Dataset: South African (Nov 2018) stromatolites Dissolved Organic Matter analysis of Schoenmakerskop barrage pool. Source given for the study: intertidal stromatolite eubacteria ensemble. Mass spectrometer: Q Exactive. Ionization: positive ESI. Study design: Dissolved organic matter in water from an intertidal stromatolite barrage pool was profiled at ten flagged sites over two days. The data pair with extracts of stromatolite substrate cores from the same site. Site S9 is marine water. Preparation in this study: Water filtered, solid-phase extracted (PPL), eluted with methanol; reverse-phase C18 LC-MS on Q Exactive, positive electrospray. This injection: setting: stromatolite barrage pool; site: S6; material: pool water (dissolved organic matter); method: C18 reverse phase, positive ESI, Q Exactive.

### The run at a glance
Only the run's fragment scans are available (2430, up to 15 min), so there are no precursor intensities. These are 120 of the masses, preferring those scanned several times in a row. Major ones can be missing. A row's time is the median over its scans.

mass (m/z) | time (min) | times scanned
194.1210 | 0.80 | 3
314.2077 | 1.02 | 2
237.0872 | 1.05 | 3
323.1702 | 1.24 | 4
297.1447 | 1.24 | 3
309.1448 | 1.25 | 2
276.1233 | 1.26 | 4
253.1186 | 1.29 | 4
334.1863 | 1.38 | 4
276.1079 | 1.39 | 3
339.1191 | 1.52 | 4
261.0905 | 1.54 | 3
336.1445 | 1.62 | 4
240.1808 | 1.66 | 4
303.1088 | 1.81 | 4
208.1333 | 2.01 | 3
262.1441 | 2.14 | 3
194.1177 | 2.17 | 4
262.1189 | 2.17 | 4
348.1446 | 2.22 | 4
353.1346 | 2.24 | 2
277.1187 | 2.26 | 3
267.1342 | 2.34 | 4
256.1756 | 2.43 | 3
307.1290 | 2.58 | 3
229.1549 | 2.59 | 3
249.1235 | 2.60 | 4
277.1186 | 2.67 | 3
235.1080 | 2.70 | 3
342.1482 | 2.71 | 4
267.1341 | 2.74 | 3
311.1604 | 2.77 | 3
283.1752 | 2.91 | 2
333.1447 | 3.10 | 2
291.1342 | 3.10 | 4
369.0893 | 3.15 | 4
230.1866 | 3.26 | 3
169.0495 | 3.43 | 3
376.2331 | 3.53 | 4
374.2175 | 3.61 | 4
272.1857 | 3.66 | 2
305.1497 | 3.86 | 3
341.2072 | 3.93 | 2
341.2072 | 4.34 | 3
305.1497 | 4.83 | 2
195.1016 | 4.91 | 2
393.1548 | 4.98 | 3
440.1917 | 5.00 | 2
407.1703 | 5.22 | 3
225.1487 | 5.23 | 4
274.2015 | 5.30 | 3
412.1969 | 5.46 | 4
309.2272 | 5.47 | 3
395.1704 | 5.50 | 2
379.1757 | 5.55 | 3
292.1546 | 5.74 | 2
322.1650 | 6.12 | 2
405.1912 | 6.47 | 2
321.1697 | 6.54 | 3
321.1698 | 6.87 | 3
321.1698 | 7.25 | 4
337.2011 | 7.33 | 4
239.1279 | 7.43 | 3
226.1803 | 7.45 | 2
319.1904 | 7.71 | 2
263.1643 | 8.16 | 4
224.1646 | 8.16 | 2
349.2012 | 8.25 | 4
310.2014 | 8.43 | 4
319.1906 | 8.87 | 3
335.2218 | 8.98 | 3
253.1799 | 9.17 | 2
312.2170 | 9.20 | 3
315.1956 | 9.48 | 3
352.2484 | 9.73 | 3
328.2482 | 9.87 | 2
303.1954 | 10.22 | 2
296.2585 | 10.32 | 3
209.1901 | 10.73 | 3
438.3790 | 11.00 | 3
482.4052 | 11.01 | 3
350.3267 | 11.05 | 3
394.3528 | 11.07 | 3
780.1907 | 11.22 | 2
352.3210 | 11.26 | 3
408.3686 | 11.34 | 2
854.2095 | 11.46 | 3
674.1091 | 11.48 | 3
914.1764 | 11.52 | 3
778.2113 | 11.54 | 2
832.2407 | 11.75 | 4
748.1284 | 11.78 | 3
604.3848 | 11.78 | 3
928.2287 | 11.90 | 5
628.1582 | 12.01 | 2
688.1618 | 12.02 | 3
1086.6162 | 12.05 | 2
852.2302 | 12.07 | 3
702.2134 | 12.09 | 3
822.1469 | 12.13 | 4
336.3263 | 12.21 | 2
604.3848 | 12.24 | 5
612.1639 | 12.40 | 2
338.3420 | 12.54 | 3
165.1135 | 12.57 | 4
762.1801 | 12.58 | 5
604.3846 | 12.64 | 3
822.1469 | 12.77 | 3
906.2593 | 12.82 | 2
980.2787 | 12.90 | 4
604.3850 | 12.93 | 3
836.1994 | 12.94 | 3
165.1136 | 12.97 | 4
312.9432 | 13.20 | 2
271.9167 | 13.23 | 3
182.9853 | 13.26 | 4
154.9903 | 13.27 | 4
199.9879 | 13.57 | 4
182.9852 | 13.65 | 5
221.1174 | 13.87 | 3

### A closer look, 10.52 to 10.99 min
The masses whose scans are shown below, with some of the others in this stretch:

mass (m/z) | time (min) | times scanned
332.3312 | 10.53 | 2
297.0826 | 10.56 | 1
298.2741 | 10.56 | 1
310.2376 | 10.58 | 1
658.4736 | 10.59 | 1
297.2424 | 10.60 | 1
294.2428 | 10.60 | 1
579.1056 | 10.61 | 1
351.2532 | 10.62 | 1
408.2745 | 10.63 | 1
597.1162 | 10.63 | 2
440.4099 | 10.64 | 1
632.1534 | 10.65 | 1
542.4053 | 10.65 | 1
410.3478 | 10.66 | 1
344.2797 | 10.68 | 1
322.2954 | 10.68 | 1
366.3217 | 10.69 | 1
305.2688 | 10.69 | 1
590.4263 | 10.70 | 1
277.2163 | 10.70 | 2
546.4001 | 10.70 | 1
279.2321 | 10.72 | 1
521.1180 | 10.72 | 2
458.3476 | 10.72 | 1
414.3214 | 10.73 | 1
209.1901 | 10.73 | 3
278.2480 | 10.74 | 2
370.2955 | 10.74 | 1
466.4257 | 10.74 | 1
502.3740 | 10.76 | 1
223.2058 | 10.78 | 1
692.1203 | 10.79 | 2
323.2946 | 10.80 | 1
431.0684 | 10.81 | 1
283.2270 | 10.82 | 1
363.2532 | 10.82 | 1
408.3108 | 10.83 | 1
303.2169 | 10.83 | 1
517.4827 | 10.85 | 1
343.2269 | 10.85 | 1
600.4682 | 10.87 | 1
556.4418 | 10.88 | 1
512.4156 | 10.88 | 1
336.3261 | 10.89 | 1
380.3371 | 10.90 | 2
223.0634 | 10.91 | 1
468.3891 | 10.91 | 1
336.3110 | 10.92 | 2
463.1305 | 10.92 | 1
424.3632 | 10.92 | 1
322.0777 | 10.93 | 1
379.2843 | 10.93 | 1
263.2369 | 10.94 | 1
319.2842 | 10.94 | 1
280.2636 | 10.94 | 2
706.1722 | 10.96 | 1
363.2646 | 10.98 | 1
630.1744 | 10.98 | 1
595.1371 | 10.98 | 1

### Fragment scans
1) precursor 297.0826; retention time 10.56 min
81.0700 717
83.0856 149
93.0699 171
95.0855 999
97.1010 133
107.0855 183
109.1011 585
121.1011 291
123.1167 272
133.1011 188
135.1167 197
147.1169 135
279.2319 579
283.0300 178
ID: By mass alone: 133.1011 C10H13+, 107.0855 C8H11+, 95.0855 C7H11+, 93.0699 C7H9+, 83.0856 C6H11+, 81.0700 C6H9+. No formula scored well. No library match.

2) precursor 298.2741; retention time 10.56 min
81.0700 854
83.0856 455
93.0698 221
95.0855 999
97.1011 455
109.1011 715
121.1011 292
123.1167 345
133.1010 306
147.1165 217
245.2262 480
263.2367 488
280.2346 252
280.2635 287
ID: Composition C18H36NO2+; not identified further. Confidence 1.00. Class: Fatty Acyls.
Assigned peaks:
- 280.2635 C18H34NO+ loss of H2O
- 263.2367 C18H31O+ loss of H2O + NH3
- 245.2262 C18H29+ loss of 2 H2O + NH3
- 147.1165 C11H15+
- 133.1010 C10H13+
- 123.1167 C9H15+
- 109.1011 C8H13+
- 97.1011 C7H13+
- 95.0855 C7H11+
- 93.0698 C7H9+
- 83.0856 C6H11+
- 81.0700 C6H9+

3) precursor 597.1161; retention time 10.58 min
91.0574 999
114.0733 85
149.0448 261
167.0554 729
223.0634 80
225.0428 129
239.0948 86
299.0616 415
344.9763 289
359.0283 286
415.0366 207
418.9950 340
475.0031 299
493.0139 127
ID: Likely siloxane background ion. Confidence 0.95.

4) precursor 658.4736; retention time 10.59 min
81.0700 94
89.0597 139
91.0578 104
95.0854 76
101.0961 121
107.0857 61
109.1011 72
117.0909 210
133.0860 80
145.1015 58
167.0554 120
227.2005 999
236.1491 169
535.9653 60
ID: C32H68NO12+; most likely C32H64O12 as [M+NH4]+. No structure assigned. Confidence 0.95.
Chance of each structure for C32H64O12 [M+NH4]+:
- CCCCCCCCCCCC(=O)OCCOCCOCCOCCOCCOCCOCCOCCOCCOCCO 0.32
- something else 0.68
Assigned peaks:
- 236.1491 C10H22NO5+
- 227.2005 C14H27O2+
- 167.0554 C5H11O6+
- 145.1015 C11H13+
- 133.0860 C6H13O3+
- 117.0909 C6H13O2+
- 109.1011 C8H13+
- 107.0857 C8H11+
- 101.0961 C6H13O+
- 95.0854 C7H11+
- 89.0597 C4H9O2+
- 81.0700 C6H9+

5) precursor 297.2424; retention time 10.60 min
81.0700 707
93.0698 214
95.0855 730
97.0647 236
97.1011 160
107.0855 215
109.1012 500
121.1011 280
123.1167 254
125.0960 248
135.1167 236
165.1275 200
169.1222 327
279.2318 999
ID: Composition C18H33O3+; not identified further. A better scan would help confirm this. Confidence 0.98.
Assigned peaks:
- 279.2318 C18H31O2+ loss of H2O
- 169.1222 C10H17O2+
- 165.1275 C11H17O+
- 135.1167 C10H15+
- 125.0960 C8H13O+
- 123.1167 C9H15+
- 109.1012 C8H13+
- 107.0855 C8H11+
- 97.1011 C7H13+
- 97.0647 C6H9O+
- 95.0855 C7H11+
- 93.0698 C7H9+
- 81.0700 C6H9+

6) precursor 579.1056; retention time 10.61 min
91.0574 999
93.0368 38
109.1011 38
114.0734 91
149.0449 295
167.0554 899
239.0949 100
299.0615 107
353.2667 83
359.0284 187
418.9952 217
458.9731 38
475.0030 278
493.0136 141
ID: Likely siloxane background ion. Confidence 0.95.

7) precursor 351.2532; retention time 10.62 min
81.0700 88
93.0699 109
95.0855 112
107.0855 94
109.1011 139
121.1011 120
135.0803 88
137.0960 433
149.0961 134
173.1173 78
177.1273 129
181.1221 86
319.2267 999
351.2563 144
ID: C21H35O4+; most likely C21H34O4 as [M+H]+. No structure assigned. Confidence 0.73.
Assigned peaks:
- 351.2563 C21H35O4+ (precursor)
- 319.2267 C20H31O3+ loss of CH4O
- 181.1221 C11H17O2+
- 177.1273 C12H17O+
- 173.1173 C9H17O3+
- 149.0961 C10H13O+
- 137.0960 C9H13O+
- 135.0803 C9H11O+
- 109.1011 C8H13+
- 107.0855 C8H11+
- 95.0855 C7H11+
- 93.0699 C7H9+
- 81.0700 C6H9+

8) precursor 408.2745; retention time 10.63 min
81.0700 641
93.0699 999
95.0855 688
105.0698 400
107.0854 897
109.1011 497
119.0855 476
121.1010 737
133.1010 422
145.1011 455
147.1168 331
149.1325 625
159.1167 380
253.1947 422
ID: C23H38NO5+; most likely C23H34O5 as [M+NH4]+. No structure assigned. Confidence 0.96.
Assigned peaks:
- 159.1167 C12H15+
- 149.1325 C11H17+
- 147.1168 C11H15+
- 145.1011 C11H13+
- 133.1010 C10H13+
- 119.0855 C9H11+
- 109.1011 C8H13+
- 107.0854 C8H11+
- 105.0698 C8H9+
- 95.0855 C7H11+
- 93.0699 C7H9+
- 81.0700 C6H9+

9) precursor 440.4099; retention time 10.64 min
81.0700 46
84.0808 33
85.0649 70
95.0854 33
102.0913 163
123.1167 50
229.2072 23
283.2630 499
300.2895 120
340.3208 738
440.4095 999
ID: C27H54NO3+; most likely C27H53NO3 as [M+H]+. No structure assigned. Confidence 0.96. Class: Fatty Acyls.
Chance of each structure for C27H53NO3 [M+H]+:
- CCCCCCCCCCCCCCCC(=O)OCCN1C(C)(C)CC(O)CC1(C)C (in silico) 0.20
- something else 0.80
Assigned peaks:
- 440.4095 C27H54NO3+ (precursor)
- 340.3208 C21H42NO2+
- 300.2895 C18H38NO2+
- 283.2630 C18H35O2+
- 123.1167 C9H15+
- 102.0913 C5H12NO+
- 95.0854 C7H11+
- 85.0649 C5H9O+
- 84.0808 C5H10N+
- 81.0700 C6H9+

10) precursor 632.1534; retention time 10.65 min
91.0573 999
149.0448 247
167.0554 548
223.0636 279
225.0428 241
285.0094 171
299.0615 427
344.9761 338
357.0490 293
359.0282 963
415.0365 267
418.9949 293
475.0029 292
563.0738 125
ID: Likely siloxane background ion. Confidence 0.95.

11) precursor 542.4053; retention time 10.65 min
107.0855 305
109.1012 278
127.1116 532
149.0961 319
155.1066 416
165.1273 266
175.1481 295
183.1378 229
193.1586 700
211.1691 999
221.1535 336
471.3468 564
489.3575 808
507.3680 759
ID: C30H56NO7+; most likely C30H52O7 as [M+NH4]+. No structure assigned. Confidence 0.97. Class: Prenol lipids.
Assigned peaks:
- 507.3680 C30H51O6+ loss of H2O + NH3
- 489.3575 C30H49O5+ loss of 2 H2O + NH3
- 471.3468 C30H47O4+
- 221.1535 C14H21O2+
- 211.1691 C13H23O2+
- 193.1586 C13H21O+
- 183.1378 C11H19O2+
- 175.1481 C13H19+
- 165.1273 C11H17O+
- 155.1066 C9H15O2+
- 149.0961 C10H13O+
- 127.1116 C8H15O+
- 109.1012 C8H13+
- 107.0855 C8H11+

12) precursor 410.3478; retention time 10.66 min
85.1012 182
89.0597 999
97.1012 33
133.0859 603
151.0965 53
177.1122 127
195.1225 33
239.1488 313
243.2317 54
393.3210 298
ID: [M+NH4]+ of C21H44O6; a weak lead is 2-[2-[2-[2-(2-undecoxyethoxy)ethoxy]ethoxy]ethoxy]ethanol, CCCCCCCCCCCOCCOCCOCCOCCOCCO or something close to it. Confidence 0.66. Class: Organooxygen compounds.
Assigned peaks:
- 393.3210 C21H45O6+ loss of NH3
- 239.1488 C10H23O6+
- 151.0965 C6H15O4+
- 85.1012 C6H13+

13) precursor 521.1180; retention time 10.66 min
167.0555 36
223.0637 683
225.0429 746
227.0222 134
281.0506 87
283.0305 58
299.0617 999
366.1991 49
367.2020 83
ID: Likely siloxane background ion. Confidence 0.95.

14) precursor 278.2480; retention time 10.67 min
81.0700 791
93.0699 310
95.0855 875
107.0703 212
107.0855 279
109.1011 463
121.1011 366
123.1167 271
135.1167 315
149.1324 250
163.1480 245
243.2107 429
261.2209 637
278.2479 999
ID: Composition C18H32NO+; not identified further. Confidence 0.96.
Assigned peaks:
- 278.2479 C18H32NO+ (precursor)
- 261.2209 C18H29O+ loss of NH3
- 243.2107 C18H27+ loss of H2O + NH3
- 163.1480 C12H19+
- 149.1324 C11H17+
- 135.1167 C10H15+
- 123.1167 C9H15+
- 109.1011 C8H13+
- 107.0855 C8H11+
- 95.0855 C7H11+
- 93.0699 C7H9+
- 81.0700 C6H9+

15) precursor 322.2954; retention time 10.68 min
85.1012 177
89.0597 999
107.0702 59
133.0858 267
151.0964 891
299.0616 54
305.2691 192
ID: [M+NH4]+ of C17H36O4; a weak lead is 2-[2-(2-undecoxyethoxy)ethoxy]ethanol, CCCCCCCCCCCOCCOCCOCCO or something close to it. Confidence 0.69. Class: Organooxygen compounds.
Assigned peaks:
- 305.2691 C17H37O4+ loss of NH3
- 151.0964 C6H15O4+
- 107.0702 C4H11O3+
- 85.1012 C6H13+

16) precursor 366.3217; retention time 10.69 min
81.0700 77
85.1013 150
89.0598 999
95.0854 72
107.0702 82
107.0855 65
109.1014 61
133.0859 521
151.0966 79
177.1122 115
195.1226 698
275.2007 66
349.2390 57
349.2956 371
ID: [M+NH4]+ of C19H40O5; a weak lead is 2-[2-[2-(2-undecoxyethoxy)ethoxy]ethoxy]ethanol, CCCCCCCCCCCOCCOCCOCCOCCO or something close to it. Confidence 0.51. Class: Organooxygen compounds.
Chance of each structure for C19H40O5 [M+NH4]+:
- 2-[2-[2-(2-undecoxyethoxy)ethoxy]ethoxy]ethanol, CCCCCCCCCCCOCCOCCOCCOCCO 0.27
- something else 0.73
Assigned peaks:
- 349.2956 C19H41O5+ loss of NH3
- 195.1226 C8H19O5+
- 151.0966 C6H15O4+
- 109.1014 C8H13+
- 107.0855 C8H11+
- 107.0702 C4H11O3+
- 95.0854 C7H11+
- 85.1013 C6H13+
- 81.0700 C6H9+

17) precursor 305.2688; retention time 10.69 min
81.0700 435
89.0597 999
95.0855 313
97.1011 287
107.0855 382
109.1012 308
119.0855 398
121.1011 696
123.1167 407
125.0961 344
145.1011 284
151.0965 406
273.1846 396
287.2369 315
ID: Comes out with scan 15, and together they fit one molecule, C17H36O4, as [M+NH4]+ there and [M+H]+ here. [M+H]+ of C17H36O4; a weak lead is 2-[2-(2-undecoxyethoxy)ethoxy]ethanol, CCCCCCCCCCCOCCOCCOCCO or something close to it. Confidence 0.57. Class: Organooxygen compounds.
Assigned peaks:
- 151.0965 C6H15O4+
- 125.0961 C8H13O+
- 123.1167 C9H15+
- 119.0855 C9H11+
- 109.1012 C8H13+
- 107.0855 C8H11+
- 97.1011 C7H13+
- 95.0855 C7H11+
- 81.0700 C6H9+

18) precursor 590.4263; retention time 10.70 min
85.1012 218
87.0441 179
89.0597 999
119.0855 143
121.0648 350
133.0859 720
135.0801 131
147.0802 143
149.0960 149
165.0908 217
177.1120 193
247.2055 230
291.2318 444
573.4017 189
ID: [M+NH4]+ of C31H56O9; a weak lead is CCCCCCCCCc1ccc(OCCOCCOCCOCCOCCOCCOCCOCCO)cc1 or something close to it. Confidence 0.52. Class: Phenol ethers.
Chance of each structure for C31H56O9 [M+NH4]+:
- CCCCCCCCCc1ccc(OCCOCCOCCOCCOCCOCCOCCOCCO)cc1 0.30
- CCCCCCC(C)(C)c1ccc(OCCOCCOCCOCCOCCOCCOCCOCCO)cc1 0.20
- something else 0.50
Assigned peaks:
- 291.2318 C19H31O2+
- 247.2055 C17H27O+
- 165.0908 C10H13O2+
- 149.0960 C10H13O+
- 147.0802 C10H11O+
- 135.0801 C9H11O+
- 121.0648 C8H9O+
- 119.0855 C9H11+
- 87.0441 C4H7O2+
- 85.1012 C6H13+

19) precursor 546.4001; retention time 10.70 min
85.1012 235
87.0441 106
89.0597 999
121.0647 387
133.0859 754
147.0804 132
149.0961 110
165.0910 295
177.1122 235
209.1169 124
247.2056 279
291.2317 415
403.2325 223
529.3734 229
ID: [M+NH4]+ of C29H52O8; a weak lead is CCCCCCCCCc1ccc(OCCOCCOCCOCCOCCOCCOCCO)cc1 or something close to it. Confidence 0.52. Class: Benzene and substituted derivatives.
Chance of each structure for C29H52O8 [M+NH4]+:
- CCCCCCCCCc1ccc(OCCOCCOCCOCCOCCOCCOCCO)cc1 0.22
- CCCCCCC(C)(C)c1ccc(OCCOCCOCCOCCOCCOCCOCCO)cc1 0.18
- something else 0.60
Assigned peaks:
- 529.3734 C29H53O8+ loss of NH3
- 403.2325 C20H35O8+
- 291.2317 C19H31O2+
- 247.2056 C17H27O+
- 209.1169 C12H17O3+
- 165.0910 C10H13O2+
- 149.0961 C10H13O+
- 147.0804 C10H11O+
- 121.0647 C8H9O+
- 87.0441 C4H7O2+
- 85.1012 C6H13+

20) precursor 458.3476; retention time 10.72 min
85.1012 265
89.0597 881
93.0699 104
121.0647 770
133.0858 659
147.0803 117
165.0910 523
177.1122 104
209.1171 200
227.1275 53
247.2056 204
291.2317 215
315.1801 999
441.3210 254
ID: C25H48NO6+; most likely C25H44O6 as [M+NH4]+. No structure assigned. Confidence 1.00. Class: Benzene and substituted derivatives.
Chance of each structure for C25H44O6 [M+NH4]+:
- CCCCCCC(C)(C)c1ccc(OCCOCCOCCOCCOCCO)cc1 0.28
- CCCCCCCCCc1ccc(OCCOCCOCCOCCOCCO)cc1 0.14
- something else 0.58
Assigned peaks:
- 441.3210 C25H45O6+ loss of NH3
- 315.1801 C16H27O6+
- 247.2056 C17H27O+
- 227.1275 C12H19O4+
- 209.1171 C12H17O3+
- 165.0910 C10H13O2+
- 147.0803 C10H11O+
- 121.0647 C8H9O+
- 93.0699 C7H9+
- 85.1012 C6H13+

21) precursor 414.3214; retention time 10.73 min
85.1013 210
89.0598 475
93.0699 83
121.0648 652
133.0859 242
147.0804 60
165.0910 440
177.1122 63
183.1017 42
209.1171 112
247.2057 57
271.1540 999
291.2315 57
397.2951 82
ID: C23H44NO5+; most likely C23H40O5 as [M+NH4]+. No structure assigned. Confidence 1.00.
Assigned peaks:
- 397.2951 C23H41O5+ loss of NH3
- 271.1540 C14H23O5+
- 209.1171 C12H17O3+
- 183.1017 C10H15O3+
- 165.0910 C10H13O2+
- 147.0804 C10H11O+
- 121.0648 C8H9O+
- 93.0699 C7H9+
- 85.1013 C6H13+

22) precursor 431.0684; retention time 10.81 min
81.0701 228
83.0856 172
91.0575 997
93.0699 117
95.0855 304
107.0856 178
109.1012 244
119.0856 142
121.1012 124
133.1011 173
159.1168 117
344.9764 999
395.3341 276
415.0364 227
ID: By mass alone: 159.1168 C12H15+, 133.1011 C10H13+, 119.0856 C9H11+, 109.1012 C8H13+, 107.0856 C8H11+, 95.0855 C7H11+, 93.0699 C7H9+, 83.0856 C6H11+, 81.0701 C6H9+. No formula scored well. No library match.

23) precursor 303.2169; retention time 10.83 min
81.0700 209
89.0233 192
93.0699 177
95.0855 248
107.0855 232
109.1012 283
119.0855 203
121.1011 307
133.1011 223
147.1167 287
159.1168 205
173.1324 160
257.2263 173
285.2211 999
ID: C16H31O5+; most likely C16H30O5 as [M+H]+. No structure assigned. Confidence 0.90.
Assigned peaks:
- 173.1324 C13H17+
- 159.1168 C12H15+
- 147.1167 C11H15+
- 133.1011 C10H13+
- 119.0855 C9H11+
- 109.1012 C8H13+
- 107.0855 C8H11+
- 95.0855 C7H11+
- 93.0699 C7H9+
- 89.0233 C3H5O3+
- 81.0700 C6H9+

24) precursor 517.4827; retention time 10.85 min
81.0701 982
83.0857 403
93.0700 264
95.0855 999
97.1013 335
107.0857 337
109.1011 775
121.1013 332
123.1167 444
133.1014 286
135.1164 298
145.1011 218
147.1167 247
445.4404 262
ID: C31H65O5+; most likely C31H64O5 as [M+H]+. No structure assigned. Confidence 0.90. Class: Fatty Acyls. A better scan would help confirm this.
Assigned peaks:
- 445.4404 C31H57O+
- 147.1167 C11H15+
- 145.1011 C11H13+
- 135.1164 C10H15+
- 133.1014 C10H13+
- 123.1167 C9H15+
- 109.1011 C8H13+
- 107.0857 C8H11+
- 97.1013 C7H13+
- 95.0855 C7H11+
- 93.0700 C7H9+
- 83.0857 C6H11+
- 81.0701 C6H9+

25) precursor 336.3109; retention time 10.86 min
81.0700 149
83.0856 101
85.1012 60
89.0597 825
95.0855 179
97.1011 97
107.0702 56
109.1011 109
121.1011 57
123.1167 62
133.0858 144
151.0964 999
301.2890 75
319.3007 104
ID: Likely Triethylene Glycol Monododecyl Ether, CCCCCCCCCCCCOCCOCCOCCO or a close isomer (C18H38O4, [M+NH4]+). Confidence 0.78. Class: Organooxygen compounds.
Assigned peaks:
- 151.0964 C6H15O4+
- 123.1167 C9H15+
- 109.1011 C8H13+
- 107.0702 C4H11O3+
- 97.1011 C7H13+
- 95.0855 C7H11+
- 85.1012 C6H13+
- 83.0856 C6H11+
- 81.0700 C6H9+

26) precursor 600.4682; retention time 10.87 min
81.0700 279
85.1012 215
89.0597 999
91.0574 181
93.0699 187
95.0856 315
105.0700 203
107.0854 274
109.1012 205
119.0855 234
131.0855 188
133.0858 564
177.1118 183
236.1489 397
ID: Tentative composition C30H66NO10+. Confidence 0.90.
Assigned peaks:
- 236.1489 C10H22NO5+
- 177.1118 C8H17O4+
- 133.0858 C6H13O3+
- 131.0855 C10H11+
- 119.0855 C9H11+
- 109.1012 C8H13+
- 107.0854 C8H11+
- 105.0700 C8H9+
- 95.0856 C7H11+
- 93.0699 C7H9+
- 89.0597 C4H9O2+
- 85.1012 C6H13+
- 81.0700 C6H9+

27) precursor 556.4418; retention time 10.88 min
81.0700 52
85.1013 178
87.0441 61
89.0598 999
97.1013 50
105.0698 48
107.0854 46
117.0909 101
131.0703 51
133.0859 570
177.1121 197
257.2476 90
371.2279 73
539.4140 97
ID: [M+NH4]+ of C28H58O9; a weak lead is Octaethylene glycol monododecyl ether, CCCCCCCCCCCCOCCOCCOCCOCCOCCOCCOCCOCCO or something close to it. Confidence 0.53. Class: Organooxygen compounds.
Chance of each structure for C28H58O9 [M+NH4]+:
- Octaethylene glycol monododecyl ether, CCCCCCCCCCCCOCCOCCOCCOCCOCCOCCOCCOCCO 0.40
- something else 0.60
Assigned peaks:
- 539.4140 C28H59O9+ loss of NH3
- 371.2279 C16H35O9+
- 257.2476 C16H33O2+
- 177.1121 C8H17O4+
- 133.0859 C6H13O3+
- 131.0703 C6H11O3+
- 117.0909 C6H13O2+
- 107.0854 C8H11+
- 105.0698 C8H9+
- 97.1013 C7H13+
- 89.0598 C4H9O2+
- 87.0441 C4H7O2+
- 85.1013 C6H13+
- 81.0700 C6H9+

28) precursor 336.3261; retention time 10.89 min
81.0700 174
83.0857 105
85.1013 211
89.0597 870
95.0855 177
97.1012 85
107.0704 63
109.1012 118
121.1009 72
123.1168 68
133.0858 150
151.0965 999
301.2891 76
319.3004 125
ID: Composition C22H42NO+; not identified further. A better scan would help confirm this. Much of the strong signal is not assigned to this ion.

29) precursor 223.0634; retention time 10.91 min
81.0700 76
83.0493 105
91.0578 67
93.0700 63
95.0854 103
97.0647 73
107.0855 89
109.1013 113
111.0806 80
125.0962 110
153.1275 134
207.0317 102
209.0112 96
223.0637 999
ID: By mass alone: 125.0962 C8H13O+, 111.0806 C7H11O+, 107.0855 C8H11+, 97.0647 C6H9O+, 95.0854 C7H11+, 93.0700 C7H9+, 83.0493 C5H7O+, 81.0700 C6H9+. No formula scored well. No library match.

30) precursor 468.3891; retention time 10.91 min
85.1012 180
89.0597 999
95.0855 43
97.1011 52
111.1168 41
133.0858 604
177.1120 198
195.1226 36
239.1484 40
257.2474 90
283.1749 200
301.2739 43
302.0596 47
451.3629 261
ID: C24H54NO7+; most likely C24H50O7 as [M+NH4]+. No structure assigned. Confidence 0.80. Class: Organooxygen compounds.
Chance of each structure for C24H50O7 [M+NH4]+:
- Hexaethylene glycol monododecyl ether, CCCCCCCCCCCCOCCOCCOCCOCCOCCOCCO 0.22
- CCCCCCCCCCC(C)OCCOCCOCCOCCOCCOCCO (in silico) 0.05
- something else 0.73
Assigned peaks:
- 451.3629 C24H51O7+ loss of NH3
- 283.1749 C12H27O7+
- 257.2474 C16H33O2+
- 111.1168 C8H15+
- 97.1011 C7H13+
- 95.0855 C7H11+
- 85.1012 C6H13+

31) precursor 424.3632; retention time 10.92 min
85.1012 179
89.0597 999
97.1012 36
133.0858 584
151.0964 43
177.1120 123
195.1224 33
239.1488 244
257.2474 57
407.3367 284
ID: [M+NH4]+ of C22H46O6; a weak lead is Laureth-5, CCCCCCCCCCCCOCCOCCOCCOCCOCCO or something close to it. Confidence 0.54. Class: Organooxygen compounds.
Assigned peaks:
- 407.3367 C22H47O6+ loss of NH3
- 239.1488 C10H23O6+
- 151.0964 C6H15O4+
- 85.1012 C6H13+

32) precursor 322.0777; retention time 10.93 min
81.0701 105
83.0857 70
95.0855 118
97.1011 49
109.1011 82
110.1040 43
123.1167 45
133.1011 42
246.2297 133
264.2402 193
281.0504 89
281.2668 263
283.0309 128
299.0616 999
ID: Likely metal adduct ion. Confidence 0.96.

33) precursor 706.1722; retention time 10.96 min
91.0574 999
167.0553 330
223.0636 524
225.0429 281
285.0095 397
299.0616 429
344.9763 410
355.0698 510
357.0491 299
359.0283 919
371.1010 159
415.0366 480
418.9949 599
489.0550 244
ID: Likely siloxane background ion. Confidence 0.95.

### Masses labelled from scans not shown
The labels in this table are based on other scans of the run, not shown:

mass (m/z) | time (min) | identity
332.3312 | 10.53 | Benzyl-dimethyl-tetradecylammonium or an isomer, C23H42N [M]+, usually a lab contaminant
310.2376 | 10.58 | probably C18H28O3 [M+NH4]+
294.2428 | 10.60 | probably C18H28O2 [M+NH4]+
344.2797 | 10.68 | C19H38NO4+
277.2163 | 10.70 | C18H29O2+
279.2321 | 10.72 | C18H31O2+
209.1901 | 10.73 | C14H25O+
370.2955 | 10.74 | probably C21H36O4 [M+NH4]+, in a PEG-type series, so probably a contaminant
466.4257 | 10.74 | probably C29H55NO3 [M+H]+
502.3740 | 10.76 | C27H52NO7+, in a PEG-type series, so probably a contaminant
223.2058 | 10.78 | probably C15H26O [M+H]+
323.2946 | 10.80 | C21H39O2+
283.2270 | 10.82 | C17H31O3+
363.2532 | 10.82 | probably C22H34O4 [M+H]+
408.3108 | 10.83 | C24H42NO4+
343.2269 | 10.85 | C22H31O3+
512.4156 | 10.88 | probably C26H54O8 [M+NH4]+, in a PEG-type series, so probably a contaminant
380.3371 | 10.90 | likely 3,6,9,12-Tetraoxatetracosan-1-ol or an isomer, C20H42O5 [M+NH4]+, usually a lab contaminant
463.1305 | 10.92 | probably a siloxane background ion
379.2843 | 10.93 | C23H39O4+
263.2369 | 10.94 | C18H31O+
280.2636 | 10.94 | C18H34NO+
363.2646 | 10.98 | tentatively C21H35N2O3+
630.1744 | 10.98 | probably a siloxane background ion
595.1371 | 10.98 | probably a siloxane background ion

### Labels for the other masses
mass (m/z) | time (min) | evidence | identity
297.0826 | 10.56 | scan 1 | unknown
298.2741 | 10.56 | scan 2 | C18H36NO2+
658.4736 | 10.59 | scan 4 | probably C32H64O12 [M+NH4]+
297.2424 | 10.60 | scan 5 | probably C18H33O3+
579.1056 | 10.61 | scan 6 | probably a siloxane background ion
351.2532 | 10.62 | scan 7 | probably C21H34O4 [M+H]+
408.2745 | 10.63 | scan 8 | probably C23H34O5 [M+NH4]+
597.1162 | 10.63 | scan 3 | probably a siloxane background ion
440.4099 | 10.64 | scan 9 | probably C27H53NO3 [M+H]+
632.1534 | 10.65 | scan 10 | probably a siloxane background ion
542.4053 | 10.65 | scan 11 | probably C30H52O7 [M+NH4]+
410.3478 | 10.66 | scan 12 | tentatively 2-[2-[2-[2-(2-undecoxyethoxy)ethoxy]ethoxy]ethoxy]ethanol or an isomer, C21H44O6 [M+NH4]+, usually a lab contaminant
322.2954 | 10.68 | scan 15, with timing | probably [M+NH4]+ of the molecule that gives 305.2688 (tentatively 2-[2-(2-undecoxyethoxy)ethoxy]ethanol or an isomer), usually a lab contaminant
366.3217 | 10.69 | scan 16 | tentatively 2-[2-[2-(2-undecoxyethoxy)ethoxy]ethoxy]ethanol or an isomer, C19H40O5 [M+NH4]+, usually a lab contaminant
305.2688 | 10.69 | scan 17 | tentatively 2-[2-(2-undecoxyethoxy)ethoxy]ethanol or an isomer, C17H36O4 [M+H]+, usually a lab contaminant
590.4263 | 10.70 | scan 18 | tentatively CCCCCCCCCc1ccc(OCCOCCOCCOCCOCCOCCOCCOCCO)cc1 or an isomer, C31H56O9 [M+NH4]+, usually a lab contaminant
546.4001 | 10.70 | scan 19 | tentatively CCCCCCCCCc1ccc(OCCOCCOCCOCCOCCOCCOCCO)cc1 or an isomer, C29H52O8 [M+NH4]+, usually a lab contaminant
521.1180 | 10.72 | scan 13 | probably a siloxane background ion
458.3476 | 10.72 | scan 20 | probably C25H44O6 [M+NH4]+, in a PEG-type series, so probably a contaminant
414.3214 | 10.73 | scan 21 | probably C23H40O5 [M+NH4]+, in a PEG-type series, so probably a contaminant
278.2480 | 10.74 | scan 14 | C18H32NO+
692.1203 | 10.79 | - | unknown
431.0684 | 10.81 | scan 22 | unknown
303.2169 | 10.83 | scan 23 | probably C16H30O5 [M+H]+
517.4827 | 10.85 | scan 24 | probably C31H64O5 [M+H]+
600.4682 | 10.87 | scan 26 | tentatively C30H66NO10+, in a PEG-type series, so probably a contaminant
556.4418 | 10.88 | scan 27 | tentatively Octaethylene glycol monododecyl ether or an isomer, C28H58O9 [M+NH4]+, usually a lab contaminant
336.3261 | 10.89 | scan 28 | probably C22H42NO+ (the spectrum may be mixed)
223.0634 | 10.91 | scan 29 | unknown
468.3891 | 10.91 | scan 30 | probably C24H50O7 [M+NH4]+, in a PEG-type series, so probably a contaminant
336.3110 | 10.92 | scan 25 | likely Triethylene Glycol Monododecyl Ether or an isomer, C18H38O4 [M+NH4]+, usually a lab contaminant
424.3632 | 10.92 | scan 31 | tentatively Laureth-5 or an isomer, C22H46O6 [M+NH4]+, usually a lab contaminant
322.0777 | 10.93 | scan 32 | probably a metal adduct ion
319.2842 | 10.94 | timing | probably [M+H]+ of the molecule that gives 336.3110 (likely Triethylene Glycol Monododecyl Ether or an isomer), usually a lab contaminant
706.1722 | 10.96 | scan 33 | probably a siloxane background ion

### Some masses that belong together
- At 10.69 min, 2 masses probably come from one molecule, tentatively 2-[2-(2-undecoxyethoxy)ethoxy]ethanol or an isomer (C17H36O4), usually a lab contaminant: 305.2688 [M+H]+ and 322.2954 [M+NH4]+.
- At 10.92 min, 2 masses probably come from one molecule, likely Triethylene Glycol Monododecyl Ether or an isomer (C18H38O4), usually a lab contaminant: 336.3110 [M+NH4]+ and 319.2842 [M+H]+.